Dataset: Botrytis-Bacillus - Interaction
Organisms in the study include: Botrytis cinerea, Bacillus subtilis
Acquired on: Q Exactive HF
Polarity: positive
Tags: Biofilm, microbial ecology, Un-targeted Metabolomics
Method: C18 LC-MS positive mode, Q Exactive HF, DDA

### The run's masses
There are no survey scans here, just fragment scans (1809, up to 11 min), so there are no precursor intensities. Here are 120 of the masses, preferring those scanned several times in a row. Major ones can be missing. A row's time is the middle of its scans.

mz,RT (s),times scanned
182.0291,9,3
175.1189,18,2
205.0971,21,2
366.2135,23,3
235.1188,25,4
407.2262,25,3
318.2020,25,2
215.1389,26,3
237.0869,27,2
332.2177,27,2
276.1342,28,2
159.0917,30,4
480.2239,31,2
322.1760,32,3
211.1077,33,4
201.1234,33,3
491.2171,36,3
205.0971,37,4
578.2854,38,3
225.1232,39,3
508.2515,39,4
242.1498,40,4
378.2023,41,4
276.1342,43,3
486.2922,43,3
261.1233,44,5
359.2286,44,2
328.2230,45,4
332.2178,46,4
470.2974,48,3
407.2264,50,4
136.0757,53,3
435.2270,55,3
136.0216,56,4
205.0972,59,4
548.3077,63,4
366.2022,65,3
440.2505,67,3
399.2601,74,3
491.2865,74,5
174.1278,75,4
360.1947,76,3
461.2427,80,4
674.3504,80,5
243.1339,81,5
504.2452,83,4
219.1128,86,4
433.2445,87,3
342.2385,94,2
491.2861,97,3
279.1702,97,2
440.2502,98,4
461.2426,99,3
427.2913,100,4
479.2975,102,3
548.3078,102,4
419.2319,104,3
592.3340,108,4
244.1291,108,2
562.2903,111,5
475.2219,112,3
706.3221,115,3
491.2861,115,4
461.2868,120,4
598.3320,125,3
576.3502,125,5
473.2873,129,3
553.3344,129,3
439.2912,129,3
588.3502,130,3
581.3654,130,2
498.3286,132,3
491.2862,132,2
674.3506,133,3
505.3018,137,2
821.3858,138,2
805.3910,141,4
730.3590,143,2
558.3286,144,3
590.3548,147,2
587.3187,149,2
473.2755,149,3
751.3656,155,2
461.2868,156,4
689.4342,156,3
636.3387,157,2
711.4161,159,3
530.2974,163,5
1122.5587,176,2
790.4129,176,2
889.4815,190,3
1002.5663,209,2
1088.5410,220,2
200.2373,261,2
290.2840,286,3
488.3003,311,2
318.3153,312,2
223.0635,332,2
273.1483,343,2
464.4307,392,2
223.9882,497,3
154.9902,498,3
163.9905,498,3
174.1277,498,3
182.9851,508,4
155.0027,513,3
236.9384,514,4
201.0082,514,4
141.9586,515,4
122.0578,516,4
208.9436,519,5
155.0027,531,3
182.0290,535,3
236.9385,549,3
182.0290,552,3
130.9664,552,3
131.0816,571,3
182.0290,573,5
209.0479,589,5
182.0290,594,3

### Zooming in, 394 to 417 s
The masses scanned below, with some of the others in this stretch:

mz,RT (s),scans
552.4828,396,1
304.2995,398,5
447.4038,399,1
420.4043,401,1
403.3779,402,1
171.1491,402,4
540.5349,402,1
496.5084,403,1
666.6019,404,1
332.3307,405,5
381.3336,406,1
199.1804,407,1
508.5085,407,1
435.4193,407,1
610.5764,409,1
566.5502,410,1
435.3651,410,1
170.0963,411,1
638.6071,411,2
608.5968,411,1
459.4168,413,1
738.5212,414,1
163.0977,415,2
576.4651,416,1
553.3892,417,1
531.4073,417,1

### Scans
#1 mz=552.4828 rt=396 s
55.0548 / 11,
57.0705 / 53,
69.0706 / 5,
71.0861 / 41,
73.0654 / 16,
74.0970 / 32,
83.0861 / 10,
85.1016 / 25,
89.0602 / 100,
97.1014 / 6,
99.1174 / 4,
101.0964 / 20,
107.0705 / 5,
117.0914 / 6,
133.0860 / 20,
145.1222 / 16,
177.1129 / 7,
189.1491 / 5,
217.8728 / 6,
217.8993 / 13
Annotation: Ion formula C30H66NO7+; adduct and structure open. Estimated probability 0.99.
Peaks:
55.0548 C4H7+
57.0705 C4H9+
69.0706 C5H9+
71.0861 C5H11+
73.0654 C4H9O+
83.0861 C6H11+
85.1016 C6H13+
97.1014 C7H13+
99.1174 C7H15+
101.0964 C6H13O+
107.0705 C4H11O3+
117.0914 C6H13O2+
145.1222 C8H17O2+
189.1491 C10H21O3+

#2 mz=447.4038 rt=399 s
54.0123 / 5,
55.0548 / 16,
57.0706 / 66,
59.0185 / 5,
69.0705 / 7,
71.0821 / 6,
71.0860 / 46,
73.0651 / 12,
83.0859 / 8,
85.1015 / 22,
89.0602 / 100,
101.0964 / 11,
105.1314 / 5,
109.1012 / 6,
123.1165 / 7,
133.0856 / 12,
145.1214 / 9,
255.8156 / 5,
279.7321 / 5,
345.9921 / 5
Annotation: Ion C26H55O5+, likely [M+H]+ of C26H54O5; structure open. Estimated probability 0.73.
Possible structures for C26H54O5 [M+H]+ (probability):
2-[2-[2-(2-octadecoxyethoxy)ethoxy]ethoxy]ethanol, CCCCCCCCCCCCCCCCCCOCCOCCOCCOCCO, p=39%
2-[2-(2-methoxy-3-octadecoxypropoxy)ethoxy]ethanol, CCCCCCCCCCCCCCCCCCOCC(COCCOCCO)OC, p=5%
CCCCCCCCCCCCCCOCCOCCOCCOC(C)(C)C(C)(C)O, p=3%
not listed, p=53%
Peaks:
55.0548 C4H7+
57.0706 C4H9+
69.0705 C5H9+
71.0860 C5H11+
73.0651 C4H9O+
83.0859 C6H11+
85.1015 C6H13+
101.0964 C6H13O+
109.1012 C8H13+
123.1165 C9H15+

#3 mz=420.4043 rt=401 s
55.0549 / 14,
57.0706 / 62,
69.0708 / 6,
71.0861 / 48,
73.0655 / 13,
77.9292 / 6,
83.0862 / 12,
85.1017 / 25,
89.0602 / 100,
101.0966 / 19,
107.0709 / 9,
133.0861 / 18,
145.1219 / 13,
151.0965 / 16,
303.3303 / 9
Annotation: Ion C24H54NO4+, likely [M+NH4]+ of C24H50O4; structure open. Estimated probability 0.95.
Possible structures for C24H50O4 [M+NH4]+ (probability):
CCCCCCCCCCCCCCOCCOCCOCCOCCCC (in silico), p=18%
not listed, p=82%
Peaks:
55.0549 C4H7+
57.0706 C4H9+
69.0708 C5H9+
71.0861 C5H11+
73.0655 C4H9O+
83.0862 C6H11+
85.1017 C6H13+
101.0966 C6H13O+
107.0709 C4H11O3+
145.1219 C8H17O2+
151.0965 C6H15O4+

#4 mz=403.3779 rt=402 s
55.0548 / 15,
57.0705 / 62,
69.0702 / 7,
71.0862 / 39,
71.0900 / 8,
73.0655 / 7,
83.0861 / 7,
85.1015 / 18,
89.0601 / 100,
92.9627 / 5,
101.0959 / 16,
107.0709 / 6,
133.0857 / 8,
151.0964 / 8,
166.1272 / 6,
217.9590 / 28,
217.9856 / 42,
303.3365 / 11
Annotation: Appears at about the same time as scan 3, and together they fit one molecule, C24H50O4, as [M+NH4]+ there and [M+H]+ here. [M+H]+ of C24H50O4; a weak lead is 2-[2-(2-octadecoxyethoxy)ethoxy]ethanol, CCCCCCCCCCCCCCCCCCOCCOCCOCCO or something close to it. Estimated probability 0.67.
Peaks:
55.0548 C4H7+
57.0705 C4H9+
69.0702 C5H9+
71.0862 C5H11+
73.0655 C4H9O+
83.0861 C6H11+
85.1015 C6H13+
101.0959 C6H13O+
107.0709 C4H11O3+
151.0964 C6H15O4+

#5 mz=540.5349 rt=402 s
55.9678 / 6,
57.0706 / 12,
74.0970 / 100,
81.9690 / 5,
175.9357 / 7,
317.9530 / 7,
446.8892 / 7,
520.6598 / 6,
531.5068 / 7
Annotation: Tentative composition C34H70NO3+. Estimated probability 0.86.
Peaks:
57.0706 C4H9+

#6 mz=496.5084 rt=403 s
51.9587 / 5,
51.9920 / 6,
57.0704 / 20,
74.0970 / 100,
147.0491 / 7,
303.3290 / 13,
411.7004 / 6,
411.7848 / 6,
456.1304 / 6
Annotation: Tentative composition C32H66NO2+. Estimated probability 0.72.
Peaks:
57.0704 C4H9+

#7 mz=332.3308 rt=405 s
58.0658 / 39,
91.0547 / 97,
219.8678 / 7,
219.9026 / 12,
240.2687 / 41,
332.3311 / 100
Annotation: [M]+ of C23H42N: Benzyl-dimethyl-tetradecylammonium, CCCCCCCCCCCCCC[N+](C)(C)Cc1ccccc1, or an isomer much like it. Estimated probability 0.95. Class: Benzene and substituted derivatives.
Peaks:
58.0658 C3H8N+
91.0547 C7H7+
240.2687 C16H34N+ (C7H8 lost)
332.3311 C23H42N+ precursor

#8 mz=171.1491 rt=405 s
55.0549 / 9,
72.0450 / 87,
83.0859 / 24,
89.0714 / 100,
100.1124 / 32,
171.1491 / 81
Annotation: Ion C9H19N2O+, likely [M+H]+ of C9H18N2O; structure open. Estimated probability 0.95.
Possible structures for C9H18N2O [M+H]+ (probability):
3-Cyclohexyl-1,1-dimethylurea, CN(C)C(=O)NC1CCCCC1, p=23%
not listed, p=77%
Peaks:
55.0549 C4H7+ (C5H12N2O lost)
72.0450 C3H6NO+ (C6H13N lost)
83.0859 C6H11+ (C3H8N2O lost)
89.0714 C3H9N2O+ (C6H10 lost)
100.1124 C6H14N+ (C3H5NO lost)
171.1491 C9H19N2O+ precursor

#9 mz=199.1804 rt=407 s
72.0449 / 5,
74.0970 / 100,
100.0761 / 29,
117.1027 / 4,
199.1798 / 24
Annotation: Ion C11H23N2O+, likely [M+H]+ of C11H22N2O; structure open. Estimated probability 0.95.
Possible structures for C11H22N2O [M+H]+ (probability):
3-cyclohexyl-1,1-diethylurea, CCN(CC)C(=O)NC1CCCCC1, p=20%
not listed, p=80%
Peaks:
72.0449 C3H6NO+ (C8H17N lost)
74.0970 C4H12N+ (C7H11NO lost)
100.0761 C5H10NO+ (C6H13N lost)
117.1027 C5H13N2O+ (C6H10 lost)
199.1798 C11H23N2O+ precursor

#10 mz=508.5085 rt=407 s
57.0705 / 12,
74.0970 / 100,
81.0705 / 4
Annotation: Tentative composition C33H66NO2+. Estimated probability 0.76.
Peaks:
57.0705 C4H9+
74.0970 C4H12N+
81.0705 C6H9+

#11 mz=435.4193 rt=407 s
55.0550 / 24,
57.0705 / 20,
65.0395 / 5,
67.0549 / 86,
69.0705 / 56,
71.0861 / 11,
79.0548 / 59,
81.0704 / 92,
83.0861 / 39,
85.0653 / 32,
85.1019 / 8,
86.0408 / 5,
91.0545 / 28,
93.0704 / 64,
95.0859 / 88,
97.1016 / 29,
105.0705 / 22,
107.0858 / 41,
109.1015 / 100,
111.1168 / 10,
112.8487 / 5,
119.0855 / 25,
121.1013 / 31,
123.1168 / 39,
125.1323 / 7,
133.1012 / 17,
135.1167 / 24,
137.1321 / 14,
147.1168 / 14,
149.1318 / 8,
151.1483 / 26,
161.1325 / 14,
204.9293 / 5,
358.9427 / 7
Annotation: Ion C29H55O2+, likely [M+H]+ of C29H54O2; structure open. Estimated probability 0.72.
Peaks:
55.0550 C4H7+
57.0705 C4H9+
65.0395 C5H5+
67.0549 C5H7+
69.0705 C5H9+
71.0861 C5H11+
79.0548 C6H7+
81.0704 C6H9+
83.0861 C6H11+
85.0653 C5H9O+
85.1019 C6H13+
91.0545 C7H7+
93.0704 C7H9+
95.0859 C7H11+
97.1016 C7H13+
105.0705 C8H9+
107.0858 C8H11+
109.1015 C8H13+
111.1168 C8H15+
119.0855 C9H11+
121.1013 C9H13+
123.1168 C9H15+
125.1323 C9H17+
133.1012 C10H13+
135.1167 C10H15+
137.1321 C10H17+
147.1168 C11H15+
149.1318 C11H17+
151.1483 C11H19+
161.1325 C12H17+

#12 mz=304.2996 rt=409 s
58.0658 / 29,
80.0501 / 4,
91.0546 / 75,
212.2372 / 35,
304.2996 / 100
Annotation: [M]+ of C21H38N: Benzododecinium, CCCCCCCCCCCC[N+](C)(C)Cc1ccccc1, or an isomer much like it. Estimated probability 0.97.
Peaks:
58.0658 C3H8N+
80.0501 C5H6N+
91.0546 C7H7+
212.2372 C14H30N+ (C7H8 lost)
304.2996 C21H38N+ precursor

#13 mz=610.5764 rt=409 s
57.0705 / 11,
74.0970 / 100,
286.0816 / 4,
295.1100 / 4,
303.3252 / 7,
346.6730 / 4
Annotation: Ion formula C38H76NO4+; adduct and structure open. Estimated probability 0.90.
Peaks:
57.0705 C4H9+

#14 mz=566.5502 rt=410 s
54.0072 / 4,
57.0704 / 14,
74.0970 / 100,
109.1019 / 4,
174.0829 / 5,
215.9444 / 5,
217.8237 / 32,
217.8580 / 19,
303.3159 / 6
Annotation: Tentative composition C36H72NO3+. Estimated probability 0.86.
Peaks:
57.0704 C4H9+
74.0970 C4H12N+
109.1019 C8H13+

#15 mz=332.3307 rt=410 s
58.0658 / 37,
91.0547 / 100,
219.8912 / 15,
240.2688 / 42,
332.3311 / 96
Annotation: [M]+ of C23H42N: Benzyl-dimethyl-tetradecylammonium, CCCCCCCCCCCCCC[N+](C)(C)Cc1ccccc1, or an isomer much like it. Estimated probability 0.95.
Peaks:
58.0658 C3H8N+
91.0547 C7H7+
240.2688 C16H34N+ (C7H8 lost)
332.3311 C23H42N+ precursor

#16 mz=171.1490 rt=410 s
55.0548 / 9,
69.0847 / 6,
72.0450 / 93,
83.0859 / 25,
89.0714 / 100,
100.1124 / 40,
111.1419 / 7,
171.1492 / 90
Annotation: Ion C9H19N2O+, likely [M+H]+ of C9H18N2O; structure open. Estimated probability 0.92.
Peaks:
55.0548 C4H7+ (C5H12N2O lost)
72.0450 C3H6NO+ (C6H13N lost)
83.0859 C6H11+ (C3H8N2O lost)
89.0714 C3H9N2O+ (C6H10 lost)
100.1124 C6H14N+ (C3H5NO lost)
171.1492 C9H19N2O+ precursor

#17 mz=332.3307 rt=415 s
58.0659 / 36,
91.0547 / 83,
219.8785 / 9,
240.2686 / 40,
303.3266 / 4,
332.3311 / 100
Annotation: [M]+ of C23H42N: Benzyl-dimethyl-tetradecylammonium, CCCCCCCCCCCCCC[N+](C)(C)Cc1ccccc1, or an isomer much like it. Estimated probability 0.95.
Peaks:
58.0659 C3H8N+
91.0547 C7H7+
240.2686 C16H34N+ (C7H8 lost)
332.3311 C23H42N+ precursor

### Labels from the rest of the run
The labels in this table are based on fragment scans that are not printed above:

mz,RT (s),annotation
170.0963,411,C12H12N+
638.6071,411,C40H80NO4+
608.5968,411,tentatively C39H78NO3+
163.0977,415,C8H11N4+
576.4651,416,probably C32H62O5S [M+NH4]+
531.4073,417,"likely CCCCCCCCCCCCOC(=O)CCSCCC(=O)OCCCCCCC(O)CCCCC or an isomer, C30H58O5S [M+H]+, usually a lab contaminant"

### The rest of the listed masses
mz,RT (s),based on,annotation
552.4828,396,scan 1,"C30H66NO7+, in a PEG-type series, so probably a contaminant"
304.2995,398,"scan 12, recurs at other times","Benzododecinium or an isomer, C21H38N [M]+, usually a lab contaminant (perhaps background, or a peak's tail)"
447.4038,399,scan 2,probably C26H54O5 [M+H]+
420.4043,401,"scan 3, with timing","probably [M+NH4]+ of the molecule that gives 403.3779 (tentatively 2-[2-(2-octadecoxyethoxy)ethoxy]ethanol or an isomer), usually a lab contaminant"
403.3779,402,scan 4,"tentatively 2-[2-(2-octadecoxyethoxy)ethoxy]ethanol or an isomer, C24H50O4 [M+H]+, usually a lab contaminant"
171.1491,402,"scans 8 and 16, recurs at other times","probably C9H18N2O [M+H]+ (perhaps background, or a peak's tail)"
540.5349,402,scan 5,tentatively C34H70NO3+
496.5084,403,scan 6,tentatively C32H66NO2+
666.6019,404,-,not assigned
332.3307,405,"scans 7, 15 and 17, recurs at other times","Benzyl-dimethyl-tetradecylammonium or an isomer, C23H42N [M]+, usually a lab contaminant (perhaps background, or a peak's tail)"
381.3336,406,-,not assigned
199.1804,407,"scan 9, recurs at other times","probably C11H22N2O [M+H]+ (perhaps background, or a peak's tail)"
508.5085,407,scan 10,tentatively C33H66NO2+
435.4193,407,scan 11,probably C29H54O2 [M+H]+
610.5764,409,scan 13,C38H76NO4+
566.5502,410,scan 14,tentatively C36H72NO3+
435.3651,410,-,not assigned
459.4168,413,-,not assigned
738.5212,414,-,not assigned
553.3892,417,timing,"probably [M+Na]+ of the molecule that gives 531.4073 (likely CCCCCCCCCCCCOC(=O)CCSCCC(=O)OCCCCCCC(O)CCCCC or an isomer), usually a lab contaminant"

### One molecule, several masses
- At 402 s, 2 masses probably come from one molecule, tentatively 2-[2-(2-octadecoxyethoxy)ethoxy]ethanol or an isomer (C24H50O4), usually a lab contaminant: 403.3779 [M+H]+ and 420.4043 [M+NH4]+.
- At 417 s, 2 masses probably come from one molecule, likely CCCCCCCCCCCCOC(=O)CCSCCC(=O)OCCCCCCC(O)CCCCC or an isomer (C30H58O5S), usually a lab contaminant: 531.4073 [M+H]+ and 553.3892 [M+Na]+.